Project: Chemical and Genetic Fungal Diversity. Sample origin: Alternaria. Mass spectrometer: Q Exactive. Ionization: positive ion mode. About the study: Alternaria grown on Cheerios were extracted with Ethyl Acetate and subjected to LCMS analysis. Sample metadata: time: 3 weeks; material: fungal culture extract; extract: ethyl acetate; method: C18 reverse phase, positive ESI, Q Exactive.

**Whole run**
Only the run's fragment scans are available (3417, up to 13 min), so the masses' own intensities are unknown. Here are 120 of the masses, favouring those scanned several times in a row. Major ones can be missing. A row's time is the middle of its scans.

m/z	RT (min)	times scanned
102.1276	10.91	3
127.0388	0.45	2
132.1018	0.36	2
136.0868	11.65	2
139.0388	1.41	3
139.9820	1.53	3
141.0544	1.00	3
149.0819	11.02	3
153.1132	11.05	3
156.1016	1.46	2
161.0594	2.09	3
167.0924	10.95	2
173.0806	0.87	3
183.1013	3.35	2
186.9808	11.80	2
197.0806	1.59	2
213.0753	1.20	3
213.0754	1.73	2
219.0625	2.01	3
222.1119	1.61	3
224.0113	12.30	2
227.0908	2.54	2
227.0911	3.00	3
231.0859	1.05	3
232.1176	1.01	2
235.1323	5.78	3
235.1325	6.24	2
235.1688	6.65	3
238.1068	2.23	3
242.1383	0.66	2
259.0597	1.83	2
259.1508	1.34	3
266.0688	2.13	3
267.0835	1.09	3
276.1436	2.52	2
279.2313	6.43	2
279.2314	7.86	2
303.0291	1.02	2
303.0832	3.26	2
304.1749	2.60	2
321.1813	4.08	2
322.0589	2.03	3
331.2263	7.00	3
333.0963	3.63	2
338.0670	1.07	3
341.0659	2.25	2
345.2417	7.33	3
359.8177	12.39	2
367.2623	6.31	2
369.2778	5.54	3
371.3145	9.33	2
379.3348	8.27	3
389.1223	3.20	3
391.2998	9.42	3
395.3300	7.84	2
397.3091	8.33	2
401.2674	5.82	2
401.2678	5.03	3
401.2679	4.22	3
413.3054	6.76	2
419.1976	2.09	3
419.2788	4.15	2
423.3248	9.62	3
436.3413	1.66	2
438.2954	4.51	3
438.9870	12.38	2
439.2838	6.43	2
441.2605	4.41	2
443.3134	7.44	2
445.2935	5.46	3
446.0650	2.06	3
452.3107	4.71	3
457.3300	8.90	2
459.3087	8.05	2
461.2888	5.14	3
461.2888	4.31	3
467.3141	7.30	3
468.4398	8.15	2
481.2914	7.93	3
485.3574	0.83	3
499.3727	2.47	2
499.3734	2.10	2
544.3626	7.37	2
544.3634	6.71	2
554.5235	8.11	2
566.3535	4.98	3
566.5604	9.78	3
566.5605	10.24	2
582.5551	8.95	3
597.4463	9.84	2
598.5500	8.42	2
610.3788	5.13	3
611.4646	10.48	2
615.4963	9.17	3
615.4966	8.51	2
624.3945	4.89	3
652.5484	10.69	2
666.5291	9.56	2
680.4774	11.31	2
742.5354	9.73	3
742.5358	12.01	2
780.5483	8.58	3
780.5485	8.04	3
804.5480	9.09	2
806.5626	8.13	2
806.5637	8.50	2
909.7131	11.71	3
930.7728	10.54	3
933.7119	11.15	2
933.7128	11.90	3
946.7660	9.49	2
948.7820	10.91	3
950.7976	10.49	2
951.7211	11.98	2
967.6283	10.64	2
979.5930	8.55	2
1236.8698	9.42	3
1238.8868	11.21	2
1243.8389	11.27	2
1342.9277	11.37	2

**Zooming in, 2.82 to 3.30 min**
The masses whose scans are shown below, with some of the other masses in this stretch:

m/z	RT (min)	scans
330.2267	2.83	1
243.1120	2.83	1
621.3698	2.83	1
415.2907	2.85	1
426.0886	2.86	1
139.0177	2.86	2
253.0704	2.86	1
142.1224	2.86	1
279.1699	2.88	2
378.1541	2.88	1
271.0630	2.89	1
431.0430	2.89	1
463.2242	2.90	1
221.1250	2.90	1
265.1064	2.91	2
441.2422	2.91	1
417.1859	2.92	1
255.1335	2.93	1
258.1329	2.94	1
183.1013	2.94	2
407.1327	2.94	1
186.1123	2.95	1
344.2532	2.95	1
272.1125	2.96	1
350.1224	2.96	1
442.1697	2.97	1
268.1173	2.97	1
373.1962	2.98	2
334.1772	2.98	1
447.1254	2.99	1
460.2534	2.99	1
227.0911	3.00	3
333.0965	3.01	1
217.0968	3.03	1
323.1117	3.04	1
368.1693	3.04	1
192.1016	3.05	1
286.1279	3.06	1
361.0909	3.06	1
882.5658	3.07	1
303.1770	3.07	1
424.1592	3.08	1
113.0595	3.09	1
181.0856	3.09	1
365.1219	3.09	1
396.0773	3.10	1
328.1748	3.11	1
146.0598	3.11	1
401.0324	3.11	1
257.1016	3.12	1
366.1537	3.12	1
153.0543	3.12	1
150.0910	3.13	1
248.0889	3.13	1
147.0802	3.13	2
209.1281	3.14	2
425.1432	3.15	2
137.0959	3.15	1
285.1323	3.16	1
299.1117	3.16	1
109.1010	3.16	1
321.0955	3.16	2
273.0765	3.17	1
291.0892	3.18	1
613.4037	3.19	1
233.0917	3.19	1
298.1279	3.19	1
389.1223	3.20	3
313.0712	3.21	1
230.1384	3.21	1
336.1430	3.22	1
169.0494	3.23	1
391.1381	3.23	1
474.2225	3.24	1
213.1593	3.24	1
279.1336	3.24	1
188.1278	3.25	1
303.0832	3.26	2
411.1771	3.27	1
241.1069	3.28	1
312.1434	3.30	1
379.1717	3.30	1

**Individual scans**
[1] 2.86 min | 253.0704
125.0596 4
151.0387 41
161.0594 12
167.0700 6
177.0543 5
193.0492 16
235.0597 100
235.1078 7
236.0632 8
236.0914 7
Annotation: Likely formula C12H12O6 ([M+H]+, ion C12H13O6+).
Ranked candidates for C12H12O6 [M+H]+:
0.10 Cc1cc(O)cc2c1C(=O)CC(O)(CC(=O)O)O2 (in silico)
0.06 5-(2,4-dihydroxy-6-methylphenyl)-3,5-dioxopentanoic acid, Cc1cc(O)cc(O)c1C(=O)CC(=O)CC(=O)O
0.06 CC1(O)CC(=O)c2c(CC(=O)O)cc(O)cc2O1 (in silico)
0.78 other
Fragment ions:
125.0596 C7H9O2+ (C5H4O4 lost)
151.0387 C8H7O3+ (C4H6O3 lost)
161.0594 C10H9O2+ (C2H4O4 lost)
167.0700 C9H11O3+ (C3H2O3 lost)
177.0543 C10H9O3+ (C2H4O3 lost)
193.0492 C10H9O4+ (C2H4O2 lost)
235.0597 C12H11O5+ (H2O lost)

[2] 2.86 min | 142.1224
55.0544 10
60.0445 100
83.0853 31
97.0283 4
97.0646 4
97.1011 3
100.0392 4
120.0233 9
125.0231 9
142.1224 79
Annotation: Likely formula C8H15NO ([M+H]+, ion C8H16NO+).
Ranked candidates for C8H15NO [M+H]+:
0.47 N-Cyclohexylacetamide, CC(=O)NC1CCCCC1
0.53 other
Fragment ions:
55.0544 C4H7+ (C4H9NO lost)
60.0445 C2H6NO+ (C6H10 lost)
83.0853 C6H11+ (C2H5NO lost)
142.1224 precursor

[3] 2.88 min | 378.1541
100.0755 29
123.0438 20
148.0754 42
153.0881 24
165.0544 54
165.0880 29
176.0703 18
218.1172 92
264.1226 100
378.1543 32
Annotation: Likely formula C19H23NO7 ([M+H]+, ion C19H24NO7+).
Fragment ions:
100.0755 C5H10NO+
123.0438 C7H7O2+
148.0754 C9H10NO+
165.0544 C9H9O3+
176.0703 C10H10NO2+
218.1172 C13H16NO2+ (C6H8O5 lost)
264.1226 C14H18NO4+ (C5H6O3 lost)
378.1543 precursor

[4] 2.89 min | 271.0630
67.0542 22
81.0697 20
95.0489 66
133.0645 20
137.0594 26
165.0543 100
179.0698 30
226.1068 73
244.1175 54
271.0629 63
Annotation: Ion formula C12H15O5S+; adduct and structure open.
Fragment ions:
67.0542 C5H7+
81.0697 C6H9+ (C6H6O5S lost)
95.0489 C6H7O+ (C6H8O4S lost)
133.0645 C9H9O+ (C3H6O4S lost)
137.0594 C8H9O2+ (C4H6O3S lost)
165.0543 C9H9O3+ (C3H6O2S lost)
179.0698 C10H11O3+ (C2H4O2S lost)
271.0629 precursor

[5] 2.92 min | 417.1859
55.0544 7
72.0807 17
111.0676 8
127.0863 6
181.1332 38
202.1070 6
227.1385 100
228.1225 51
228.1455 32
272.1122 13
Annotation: Ion formula probably C18H29N2O9+. Another ion of the same compound would help confirm this.
Fragment ions:
55.0544 C4H7+
72.0807 C4H10N+
127.0863 C6H11N2O+
181.1332 C10H17N2O+
202.1070 C9H16NO4+
227.1385 C11H19N2O3+ (C7H10O6 lost)
228.1225 C11H18NO4+ (C7H11NO5 lost)
272.1122 C12H18NO6+ (C6H11NO3 lost)

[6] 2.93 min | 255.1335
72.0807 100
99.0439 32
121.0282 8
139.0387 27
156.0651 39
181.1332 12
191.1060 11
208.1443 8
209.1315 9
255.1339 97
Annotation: Ion formula C12H19N2O4+; adduct and structure open. Class: Carboxylic acids and derivatives.
Fragment ions:
72.0807 C4H10N+ (C8H9NO4 lost)
99.0439 C5H7O2+ (C7H12N2O2 lost)
121.0282 C7H5O2+ (C5H14N2O2 lost)
139.0387 C7H7O3+ (C5H12N2O lost)
156.0651 C7H10NO3+ (C5H9NO lost)
181.1332 C10H17N2O+ (C2H2O3 lost)
255.1339 precursor

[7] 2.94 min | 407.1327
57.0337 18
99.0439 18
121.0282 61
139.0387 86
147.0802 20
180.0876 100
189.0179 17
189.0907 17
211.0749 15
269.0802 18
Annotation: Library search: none. No confident formula. Low-mass fragments fit 139.0387 C7H7O3+, 99.0439 C5H7O2+, 57.0337 C3H5O+.

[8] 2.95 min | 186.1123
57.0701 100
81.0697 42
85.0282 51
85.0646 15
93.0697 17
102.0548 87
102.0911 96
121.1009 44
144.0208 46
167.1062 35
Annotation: Likely formula C9H15NO3 ([M+H]+, ion C9H16NO3+).
Ranked candidates for C9H15NO3 [M+H]+:
0.07 CC(=O)CC(=O)NC(=O)CC(C)C (in silico)
0.06 2-methyl-N-(3-oxobutanoyl)butanamide, CCC(C)C(=O)NC(=O)CC(C)=O
0.04 N-(3-oxobutanoyl)pentanamide, CCCCC(=O)NC(=O)CC(C)=O
0.83 other
Fragment ions:
57.0701 C4H9+ (C5H7NO3 lost)
81.0697 C6H9+ (C3H7NO3 lost)
85.0282 C4H5O2+ (C5H11NO lost)
85.0646 C5H9O+ (C4H7NO2 lost)
93.0697 C7H9+ (C2H7NO3 lost)
102.0548 C4H8NO2+ (C5H8O lost)
102.0911 C5H12NO+ (C4H4O2 lost)

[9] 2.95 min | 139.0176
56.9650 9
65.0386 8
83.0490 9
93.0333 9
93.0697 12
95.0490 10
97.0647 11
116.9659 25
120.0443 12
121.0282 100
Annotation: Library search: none. No confident formula. Low-mass fragments fit 65.0386 C5H5+.

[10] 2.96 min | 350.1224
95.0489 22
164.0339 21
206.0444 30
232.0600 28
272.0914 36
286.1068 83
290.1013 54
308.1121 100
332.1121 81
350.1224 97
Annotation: Likely formula C17H19NO7 ([M+H]+, ion C17H20NO7+).
Fragment ions:
95.0489 C6H7O+
164.0339 C8H6NO3+ (C9H14O4 lost)
206.0444 C10H8NO4+ (C7H12O3 lost)
232.0600 C12H10NO4+ (C5H10O3 lost)
272.0914 C15H14NO4+ (C2H6O3 lost)
286.1068 C16H16NO4+ (CH2O2 + H2O lost)
290.1013 C15H16NO5+ (C2H4O2 lost)
308.1121 C15H18NO6+ (C2H2O lost)
332.1121 C17H18NO6+ (H2O lost)
350.1224 precursor

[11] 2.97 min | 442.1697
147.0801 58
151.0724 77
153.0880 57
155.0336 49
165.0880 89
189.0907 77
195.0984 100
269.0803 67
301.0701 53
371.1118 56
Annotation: Ion formula probably C20H28NO10+. Another ion of the same compound would help confirm this.
Fragment ions:
147.0801 C10H11O+
155.0336 C7H7O4+
189.0907 C12H13O2+
371.1118 C20H19O7+

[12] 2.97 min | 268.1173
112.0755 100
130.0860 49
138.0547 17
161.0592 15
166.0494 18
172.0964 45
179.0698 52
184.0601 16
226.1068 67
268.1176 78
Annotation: Ion formula C13H18NO5+; adduct and structure open.
Fragment ions:
112.0755 C6H10NO+ (C7H8O4 lost)
130.0860 C6H12NO2+ (C7H6O3 lost)
138.0547 C7H8NO2+ (C6H10O3 lost)
161.0592 C10H9O2+ (C3H9NO3 lost)
166.0494 C8H8NO3+ (C5H10O2 lost)
172.0964 C8H14NO3+ (C5H4O2 lost)
179.0698 C10H11O3+ (C3H7NO2 lost)
184.0601 C8H10NO4+ (C5H8O lost)
226.1068 C11H16NO4+ (C2H2O lost)
268.1176 precursor

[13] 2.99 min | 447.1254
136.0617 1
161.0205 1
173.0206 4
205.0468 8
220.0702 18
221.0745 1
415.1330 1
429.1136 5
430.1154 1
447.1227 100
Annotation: Likely formula C20H24O10 ([M+Na]+, ion C20H24NaO10+).
Fragment ions:
161.0205 C7H6NaO3+
173.0206 C8H6NaO3+
205.0468 C9H10NaO4+
220.0702 C10H13NaO4+•
429.1136 C20H22NaO9+ (H2O lost)
447.1227 precursor

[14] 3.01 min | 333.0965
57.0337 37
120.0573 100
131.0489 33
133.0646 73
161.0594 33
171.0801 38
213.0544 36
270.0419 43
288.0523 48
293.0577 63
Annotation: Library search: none. No confident formula. Low-mass fragments fit 57.0337 C3H5O+.

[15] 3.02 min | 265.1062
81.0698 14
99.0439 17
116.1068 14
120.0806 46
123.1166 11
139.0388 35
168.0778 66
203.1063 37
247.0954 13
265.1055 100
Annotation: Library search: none. No confident formula. Neutral losses: H2O to 247.0954. Low-mass fragments fit 139.0388 C7H7O3+, 123.1166 C9H15+, 120.0806 C8H10N+, 116.1068 C6H14NO+, 99.0439 C5H7O2+, 81.0698 C6H9+.

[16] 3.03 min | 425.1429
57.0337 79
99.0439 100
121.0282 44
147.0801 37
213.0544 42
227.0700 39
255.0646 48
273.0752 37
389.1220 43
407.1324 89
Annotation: Ion formula C20H25O10+; adduct and structure open.
Fragment ions:
57.0337 C3H5O+
99.0439 C5H7O2+
121.0282 C7H5O2+
147.0801 C10H11O+
213.0544 C13H9O3+
227.0700 C14H11O3+ (C6H14O7 lost)
273.0752 C15H13O5+ (C5H12O5 lost)
389.1220 C20H21O8+ (2 H2O lost)
407.1324 C20H23O9+ (H2O lost)

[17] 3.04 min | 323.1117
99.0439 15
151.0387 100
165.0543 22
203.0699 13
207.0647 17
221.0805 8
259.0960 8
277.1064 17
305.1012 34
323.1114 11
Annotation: Ion formula C16H19O7+; adduct and structure open.
Fragment ions:
99.0439 C5H7O2+
151.0387 C8H7O3+ (C8H12O4 lost)
165.0543 C9H9O3+ (C7H10O4 lost)
203.0699 C12H11O3+ (C4H8O4 lost)
207.0647 C11H11O4+ (C5H8O3 lost)
221.0805 C12H13O4+ (C4H6O3 lost)
259.0960 C15H15O4+ (CH2O2 + H2O lost)
277.1064 C15H17O5+ (CH2O2 lost)
305.1012 C16H17O6+ (H2O lost)
323.1114 precursor

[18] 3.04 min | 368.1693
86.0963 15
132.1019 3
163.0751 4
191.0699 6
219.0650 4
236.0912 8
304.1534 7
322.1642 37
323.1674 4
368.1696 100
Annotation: Ion formula C18H26NO7+; adduct and structure open. Class: Carboxylic acids and derivatives.
Fragment ions:
86.0963 C5H12N+
132.1019 C6H14NO2+
163.0751 C10H11O2+
191.0699 C11H11O3+ (C7H15NO4 lost)
219.0650 C12H11O4+ (C6H15NO3 lost)
236.0912 C12H14NO4+ (C6H12O3 lost)
304.1534 C17H22NO4+ (CH2O2 + H2O lost)
322.1642 C17H24NO5+ (CH2O2 lost)
368.1696 precursor

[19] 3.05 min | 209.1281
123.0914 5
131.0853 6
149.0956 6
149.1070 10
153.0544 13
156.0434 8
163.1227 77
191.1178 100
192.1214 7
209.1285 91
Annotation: Ion formula C11H17N2O2+; adduct and structure open.
Fragment ions:
123.0914 C7H11N2+ (C4H6O2 lost)
131.0853 C10H11+ (CH6N2O2 lost)
149.0956 C10H13O+ (CH4N2O lost)
149.1070 C9H13N2+ (C2H4O2 lost)
163.1227 C10H15N2+ (CH2O2 lost)
191.1178 C11H15N2O+ (H2O lost)
209.1285 precursor

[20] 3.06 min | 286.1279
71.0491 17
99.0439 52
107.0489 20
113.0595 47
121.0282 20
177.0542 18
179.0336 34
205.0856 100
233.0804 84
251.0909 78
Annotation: Likely formula C13H16O6 ([M+NH4]+, ion C13H20NO6+).
Fragment ions:
71.0491 C4H7O+
99.0439 C5H7O2+ (C8H13NO4 lost)
107.0489 C7H7O+ (C6H13NO5 lost)
113.0595 C6H9O2+ (C7H11NO4 lost)
121.0282 C7H5O2+ (C6H15NO4 lost)
177.0542 C10H9O3+
205.0856 C12H13O3+
233.0804 C13H13O4+ (2 H2O + NH3 lost)
251.0909 C13H15O5+ (H2O + NH3 lost)

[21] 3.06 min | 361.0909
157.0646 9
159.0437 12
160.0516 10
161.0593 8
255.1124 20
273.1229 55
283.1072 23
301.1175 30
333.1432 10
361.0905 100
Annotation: Ion formula probably C18H17O8+. Much of the strong signal is not assigned to this ion.

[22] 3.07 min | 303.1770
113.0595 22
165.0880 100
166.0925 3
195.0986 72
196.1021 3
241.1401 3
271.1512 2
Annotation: Ion formula C11H23N6O4+; adduct and structure open.
Fragment ions:
113.0595 C6H9O2+ (C5H14N6O2 lost)
165.0880 C6H9N6+

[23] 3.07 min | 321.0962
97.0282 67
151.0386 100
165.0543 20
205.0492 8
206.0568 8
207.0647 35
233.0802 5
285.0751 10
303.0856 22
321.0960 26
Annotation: Ion formula C16H17O7+; adduct and structure open.
Fragment ions:
97.0282 C5H5O2+
151.0386 C8H7O3+ (C8H10O4 lost)
165.0543 C9H9O3+ (C7H8O4 lost)
205.0492 C11H9O4+ (C5H8O3 lost)
207.0647 C11H11O4+ (C5H6O3 lost)
233.0802 C13H13O4+ (C3H4O3 lost)
285.0751 C16H13O5+ (2 H2O lost)
303.0856 C16H15O6+ (H2O lost)
321.0960 precursor

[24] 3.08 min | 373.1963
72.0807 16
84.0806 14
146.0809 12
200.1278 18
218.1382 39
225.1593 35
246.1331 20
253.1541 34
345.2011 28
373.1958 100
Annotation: Likely formula C17H28N2O7 ([M+H]+, ion C17H29N2O7+).
Fragment ions:
72.0807 C4H10N+
84.0806 C5H10N+
146.0809 C6H12NO3+
200.1278 C10H18NO3+ (C7H11NO4 lost)
218.1382 C10H20NO4+ (C7H9NO3 lost)
225.1593 C12H21N2O2+ (C5H8O5 lost)
246.1331 C11H20NO5+ (C6H9NO2 lost)
253.1541 C13H21N2O3+ (C4H8O4 lost)
345.2011 C16H29N2O6+ (CO lost)
373.1958 precursor

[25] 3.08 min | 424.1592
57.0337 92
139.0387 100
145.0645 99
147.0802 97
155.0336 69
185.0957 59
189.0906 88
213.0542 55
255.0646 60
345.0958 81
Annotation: Ion formula probably C20H26NO9+.
Fragment ions:
57.0337 C3H5O+
139.0387 C7H7O3+
145.0645 C10H9O+
147.0802 C10H11O+
155.0336 C7H7O4+
185.0957 C13H13O+
189.0906 C12H13O2+
213.0542 C13H9O3+
345.0958 C18H17O7+

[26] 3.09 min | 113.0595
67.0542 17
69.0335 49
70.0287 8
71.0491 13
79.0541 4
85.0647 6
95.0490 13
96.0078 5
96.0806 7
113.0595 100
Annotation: Ion formula C6H9O2+; adduct and structure open. May be an in-source fragment.
Fragment ions:
67.0542 C5H7+ (CH2O2 lost)
69.0335 C4H5O+ (C2H4O lost)
71.0491 C4H7O+ (C2H2O lost)
85.0647 C5H9O+ (CO lost)
95.0490 C6H7O+ (H2O lost)
113.0595 precursor

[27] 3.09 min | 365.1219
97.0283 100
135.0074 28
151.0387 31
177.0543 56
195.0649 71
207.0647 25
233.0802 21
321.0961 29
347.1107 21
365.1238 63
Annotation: Ion formula probably C18H21O8+.
Fragment ions:
97.0283 C5H5O2+
151.0387 C8H7O3+
177.0543 C10H9O3+ (C8H12O5 lost)
195.0649 C10H11O4+ (C8H10O4 lost)
207.0647 C11H11O4+ (C7H10O4 lost)
233.0802 C13H13O4+ (C5H8O4 lost)
321.0961 C16H17O7+ (C2H4O lost)
347.1107 C18H19O7+ (H2O lost)
365.1238 precursor

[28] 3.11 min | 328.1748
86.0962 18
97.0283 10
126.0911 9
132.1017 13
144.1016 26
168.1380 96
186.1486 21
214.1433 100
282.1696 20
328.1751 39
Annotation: Likely formula C16H25NO6 ([M+H]+, ion C16H26NO6+). Class: Carboxylic acids and derivatives.
Fragment ions:
86.0962 C5H12N+
97.0283 C5H5O2+
126.0911 C7H12NO+
132.1017 C6H14NO2+ (C10H12O4 lost)
144.1016 C7H14NO2+ (C9H12O4 lost)
168.1380 C10H18NO+ (C6H8O5 lost)
186.1486 C10H20NO2+ (C6H6O4 lost)
214.1433 C11H20NO3+ (C5H6O3 lost)
282.1696 C15H24NO4+ (CH2O2 lost)
328.1751 precursor

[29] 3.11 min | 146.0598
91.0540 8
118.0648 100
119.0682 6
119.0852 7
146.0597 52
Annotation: Ion formula C9H8NO+; adduct and structure open.
Fragment ions:
91.0540 C7H7+ (C2HNO lost)
118.0648 C8H8N+ (CO lost)
146.0597 precursor

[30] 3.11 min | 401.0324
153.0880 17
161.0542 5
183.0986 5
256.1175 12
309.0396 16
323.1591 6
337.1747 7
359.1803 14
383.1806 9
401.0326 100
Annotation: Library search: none. No confident formula.

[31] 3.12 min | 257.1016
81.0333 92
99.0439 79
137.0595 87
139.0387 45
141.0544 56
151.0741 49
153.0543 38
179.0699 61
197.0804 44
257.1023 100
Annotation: Ion formula C12H17O6+; adduct and structure open.
Fragment ions:
81.0333 C5H5O+ (C7H12O5 lost)
99.0439 C5H7O2+ (C7H10O4 lost)
137.0595 C8H9O2+ (C4H8O4 lost)
139.0387 C7H7O3+ (C5H10O3 lost)
141.0544 C7H9O3+ (C5H8O3 lost)
151.0741 C9H11O2+ (C3H6O4 lost)
153.0543 C8H9O3+ (C4H8O3 lost)
179.0699 C10H11O3+ (C2H6O3 lost)
197.0804 C10H13O4+ (C2H4O2 lost)
257.1023 precursor

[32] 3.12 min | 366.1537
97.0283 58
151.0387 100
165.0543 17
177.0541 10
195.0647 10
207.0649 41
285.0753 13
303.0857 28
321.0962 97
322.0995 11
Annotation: Likely formula C18H20O7 ([M+NH4]+, ion C18H24NO7+).
Fragment ions:
97.0283 C5H5O2+
151.0387 C8H7O3+
165.0543 C9H9O3+
177.0541 C10H9O3+ (C8H15NO4 lost)
195.0647 C10H11O4+ (C8H13NO3 lost)
207.0649 C11H11O4+ (C7H13NO3 lost)
285.0753 C16H13O5+
303.0857 C16H15O6+
321.0962 C16H17O7+ (C2H7N lost)

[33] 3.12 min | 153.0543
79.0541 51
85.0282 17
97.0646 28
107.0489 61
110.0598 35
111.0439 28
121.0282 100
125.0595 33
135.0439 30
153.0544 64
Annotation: Ion formula C8H9O3+; adduct and structure open.
Fragment ions:
79.0541 C6H7+ (C2H2O3 lost)
85.0282 C4H5O2+ (C4H4O lost)
97.0646 C6H9O+ (C2O2 lost)
107.0489 C7H7O+ (CH2O2 lost)
111.0439 C6H7O2+ (C2H2O lost)
121.0282 C7H5O2+ (CH4O lost)
125.0595 C7H9O2+ (CO lost)
135.0439 C8H7O2+ (H2O lost)
153.0544 precursor

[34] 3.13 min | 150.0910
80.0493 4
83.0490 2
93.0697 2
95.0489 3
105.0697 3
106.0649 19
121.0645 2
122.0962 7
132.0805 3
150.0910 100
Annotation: Ion formula C9H12NO+; adduct and structure open.
Fragment ions:
80.0493 C5H6N+ (C4H6O lost)
83.0490 C5H7O+ (C4H5N lost)
93.0697 C7H9+ (C2H3NO lost)
95.0489 C6H7O+ (C3H5N lost)
105.0697 C8H9+ (CH3NO lost)
106.0649 C7H8N+ (C2H4O lost)
121.0645 C8H9O+ (CH3N lost)
122.0962 C8H12N+ (CO lost)
132.0805 C9H10N+ (H2O lost)
150.0910 precursor

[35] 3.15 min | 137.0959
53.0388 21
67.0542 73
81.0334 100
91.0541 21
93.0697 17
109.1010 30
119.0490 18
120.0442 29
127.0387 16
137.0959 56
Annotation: Ion formula C9H13O+; adduct and structure open.
Fragment ions:
53.0388 C4H5+ (C5H8O lost)
67.0542 C5H7+ (C4H6O lost)
81.0334 C5H5O+ (C4H8 lost)
91.0541 C7H7+ (C2H6O lost)
93.0697 C7H9+ (C2H4O lost)
109.1010 C8H13+ (CO lost)
137.0959 precursor

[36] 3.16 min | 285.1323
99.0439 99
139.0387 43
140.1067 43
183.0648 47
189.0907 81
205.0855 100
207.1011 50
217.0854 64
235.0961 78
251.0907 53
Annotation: Likely formula C14H20O6 ([M+H]+, ion C14H21O6+).
Fragment ions:
99.0439 C5H7O2+ (C9H14O4 lost)
139.0387 C7H7O3+ (C7H14O3 lost)
183.0648 C9H11O4+ (C5H10O2 lost)
189.0907 C12H13O2+
205.0855 C12H13O3+
207.1011 C12H15O3+ (C2H6O3 lost)
217.0854 C13H13O3+
235.0961 C13H15O4+
251.0907 C13H15O5+

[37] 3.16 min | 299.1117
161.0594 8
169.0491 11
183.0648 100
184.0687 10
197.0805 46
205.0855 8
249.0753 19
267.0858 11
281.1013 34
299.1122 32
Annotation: Likely formula C14H18O7 ([M+H]+, ion C14H19O7+).
Ranked candidates for C14H18O7 [M+H]+:
0.10 COc1cc(C(C)(O)C(O)C(C)=CC(=O)O)oc(=O)c1C (in silico)
0.90 other
Fragment ions:
161.0594 C10H9O2+ (C4H10O5 lost)
169.0491 C8H9O4+ (C6H10O3 lost)
183.0648 C9H11O4+ (C5H8O3 lost)
197.0805 C10H13O4+ (C4H6O3 lost)
205.0855 C12H13O3+ (C2H6O4 lost)
249.0753 C13H13O5+
267.0858 C13H15O6+ (CH4O lost)
281.1013 C14H17O6+ (H2O lost)
299.1122 precursor

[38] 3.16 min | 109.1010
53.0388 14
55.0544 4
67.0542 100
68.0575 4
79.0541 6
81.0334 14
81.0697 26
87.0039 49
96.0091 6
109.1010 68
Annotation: Ion formula C8H13+; adduct and structure open.
Fragment ions:
53.0388 C4H5+ (C4H8 lost)
55.0544 C4H7+ (C4H6 lost)
67.0542 C5H7+ (C3H6 lost)
79.0541 C6H7+ (C2H6 lost)
81.0697 C6H9+ (C2H4 lost)
109.1010 precursor

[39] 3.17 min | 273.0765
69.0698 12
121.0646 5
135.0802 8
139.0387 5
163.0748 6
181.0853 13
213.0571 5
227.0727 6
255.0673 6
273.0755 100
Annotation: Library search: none. No confident formula. Low-mass fragments fit 139.0387 C7H7O3+, 135.0802 C9H11O+, 121.0646 C8H9O+, 69.0698 C5H9+.

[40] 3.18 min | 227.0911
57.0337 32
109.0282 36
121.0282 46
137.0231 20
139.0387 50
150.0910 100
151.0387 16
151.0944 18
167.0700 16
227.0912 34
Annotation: Likely formula C11H14O5 ([M+H]+, ion C11H15O5+).
Fragment ions:
57.0337 C3H5O+ (C8H10O4 lost)
109.0282 C6H5O2+ (C5H10O3 lost)
121.0282 C7H5O2+ (C4H10O3 lost)
137.0231 C7H5O3+ (C4H10O2 lost)
139.0387 C7H7O3+ (C4H8O2 lost)
151.0387 C8H7O3+ (C3H8O2 lost)
167.0700 C9H11O3+ (C2H4O2 lost)
227.0912 precursor

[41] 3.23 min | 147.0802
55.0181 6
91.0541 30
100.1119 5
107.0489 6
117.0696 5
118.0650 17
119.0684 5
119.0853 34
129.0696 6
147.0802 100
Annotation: Ion formula C10H11O+; adduct and structure open.
Fragment ions:
55.0181 C3H3O+ (C7H8 lost)
91.0541 C7H7+ (C3H4O lost)
107.0489 C7H7O+ (C3H4 lost)
117.0696 C9H9+ (CH2O lost)
119.0853 C9H11+ (CO lost)
129.0696 C10H9+ (H2O lost)
147.0802 precursor

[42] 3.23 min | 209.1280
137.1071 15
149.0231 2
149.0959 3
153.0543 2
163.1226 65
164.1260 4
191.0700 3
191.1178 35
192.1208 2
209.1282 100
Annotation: Ion formula C11H17N2O2+; adduct and structure open.
Fragment ions:
137.1071 C8H13N2+ (C3H4O2 lost)
149.0959 C10H13O+ (CH4N2O lost)
163.1226 C10H15N2+ (CH2O2 lost)
191.1178 C11H15N2O+ (H2O lost)
209.1282 precursor

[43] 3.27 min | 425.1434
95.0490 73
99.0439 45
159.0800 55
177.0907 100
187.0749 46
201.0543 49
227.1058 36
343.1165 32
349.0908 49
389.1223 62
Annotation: Ion formula probably C20H25O10+.
Fragment ions:
95.0490 C6H7O+
99.0439 C5H7O2+
159.0800 C11H11O+
177.0907 C11H13O2+
187.0749 C12H11O2+
201.0543 C12H9O3+
227.1058 C15H15O2+ (C5H10O8 lost)
343.1165 C19H19O6+
349.0908 C17H17O8+ (C3H8O2 lost)
389.1223 C20H21O8+ (2 H2O lost)

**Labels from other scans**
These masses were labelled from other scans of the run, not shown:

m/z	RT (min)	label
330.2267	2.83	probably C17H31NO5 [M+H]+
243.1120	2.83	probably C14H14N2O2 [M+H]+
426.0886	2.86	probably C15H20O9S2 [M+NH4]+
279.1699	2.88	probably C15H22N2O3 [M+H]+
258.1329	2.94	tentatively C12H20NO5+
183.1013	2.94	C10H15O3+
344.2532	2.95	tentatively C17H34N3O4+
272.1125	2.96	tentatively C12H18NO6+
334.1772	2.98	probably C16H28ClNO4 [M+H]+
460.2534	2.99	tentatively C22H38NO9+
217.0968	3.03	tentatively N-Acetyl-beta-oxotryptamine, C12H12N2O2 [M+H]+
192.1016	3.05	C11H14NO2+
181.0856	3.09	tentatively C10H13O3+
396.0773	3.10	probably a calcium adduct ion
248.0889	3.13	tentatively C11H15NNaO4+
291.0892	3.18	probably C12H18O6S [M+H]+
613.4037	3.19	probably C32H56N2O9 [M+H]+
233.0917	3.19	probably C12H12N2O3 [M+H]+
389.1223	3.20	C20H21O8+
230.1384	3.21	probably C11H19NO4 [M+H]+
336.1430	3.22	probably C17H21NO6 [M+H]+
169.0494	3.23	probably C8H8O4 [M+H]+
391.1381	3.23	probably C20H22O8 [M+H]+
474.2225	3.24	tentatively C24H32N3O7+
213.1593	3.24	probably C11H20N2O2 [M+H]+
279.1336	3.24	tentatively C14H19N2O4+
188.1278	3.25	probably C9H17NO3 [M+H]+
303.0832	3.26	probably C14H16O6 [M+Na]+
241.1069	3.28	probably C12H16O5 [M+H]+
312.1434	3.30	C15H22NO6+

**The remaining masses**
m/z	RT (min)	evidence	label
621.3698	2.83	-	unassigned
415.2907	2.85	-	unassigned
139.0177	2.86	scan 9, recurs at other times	unassigned (perhaps background, or a peak's tail)
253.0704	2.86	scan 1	probably C12H12O6 [M+H]+
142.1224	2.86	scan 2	probably C8H15NO [M+H]+
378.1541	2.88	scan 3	probably C19H23NO7 [M+H]+
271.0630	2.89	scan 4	C12H15O5S+
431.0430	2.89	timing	probably [M+Na]+ of the molecule that gives 426.0886 (C15H20O9S2)
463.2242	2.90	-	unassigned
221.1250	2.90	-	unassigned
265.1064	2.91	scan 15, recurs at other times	unassigned (perhaps background, or a peak's tail)
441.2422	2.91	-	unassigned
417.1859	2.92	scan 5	tentatively C18H29N2O9+
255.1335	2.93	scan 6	C12H19N2O4+
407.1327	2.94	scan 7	unassigned
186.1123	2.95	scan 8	probably C9H15NO3 [M+H]+
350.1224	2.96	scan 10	probably C17H19NO7 [M+H]+
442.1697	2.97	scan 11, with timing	probably [M+NH4]+ of the molecule that gives 447.1254 (C20H24O10)
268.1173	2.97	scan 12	C13H18NO5+
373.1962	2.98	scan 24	probably C17H28N2O7 [M+H]+
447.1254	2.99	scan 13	probably C20H24O10 [M+Na]+
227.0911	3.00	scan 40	probably C11H14O5 [M+H]+
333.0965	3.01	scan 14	unassigned
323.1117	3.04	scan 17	C16H19O7+
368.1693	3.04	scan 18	C18H26NO7+
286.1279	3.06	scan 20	probably C13H16O6 [M+NH4]+
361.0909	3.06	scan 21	tentatively C18H17O8+ (the spectrum may be mixed)
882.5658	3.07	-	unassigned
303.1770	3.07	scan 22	C11H23N6O4+
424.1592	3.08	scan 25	tentatively C20H26NO9+
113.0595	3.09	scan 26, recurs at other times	C6H9O2+ (perhaps background, or a peak's tail)
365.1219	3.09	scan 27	tentatively C18H21O8+
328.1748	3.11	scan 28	probably C16H25NO6 [M+H]+
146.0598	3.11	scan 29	C9H8NO+
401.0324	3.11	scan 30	unassigned
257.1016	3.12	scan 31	C12H17O6+
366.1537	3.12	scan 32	probably C18H20O7 [M+NH4]+
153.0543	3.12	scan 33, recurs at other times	C8H9O3+ (perhaps background, or a peak's tail)
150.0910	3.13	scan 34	C9H12NO+
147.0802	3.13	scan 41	C10H11O+
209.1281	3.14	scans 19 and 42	C11H17N2O2+
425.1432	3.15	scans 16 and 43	C20H25O10+
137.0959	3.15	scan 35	C9H13O+
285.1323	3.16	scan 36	probably C14H20O6 [M+H]+
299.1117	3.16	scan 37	probably C14H18O7 [M+H]+
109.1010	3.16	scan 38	C8H13+
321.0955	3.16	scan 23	C16H17O7+
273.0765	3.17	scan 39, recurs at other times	unassigned (perhaps background, or a peak's tail)
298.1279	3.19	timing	probably [M+NH4]+ of the molecule that gives 303.0832 (C14H16O6)
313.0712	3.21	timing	probably [M+Na]+ of the molecule that gives 291.0892 (C12H18O6S)
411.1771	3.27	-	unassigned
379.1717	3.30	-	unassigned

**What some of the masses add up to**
- At 2.86 min, 2 masses probably come from one molecule, C15H20O9S2: 426.0886 [M+NH4]+ and 431.0430 [M+Na]+.
- At 2.99 min, 2 masses probably come from one molecule, C20H24O10: 447.1254 [M+Na]+ and 442.1697 [M+NH4]+.
- At 3.18 min, 2 masses probably come from one molecule, C12H18O6S: 291.0892 [M+H]+ and 313.0712 [M+Na]+.
- At 3.26 min, 2 masses probably come from one molecule, C14H16O6: 303.0832 [M+Na]+ and 298.1279 [M+NH4]+.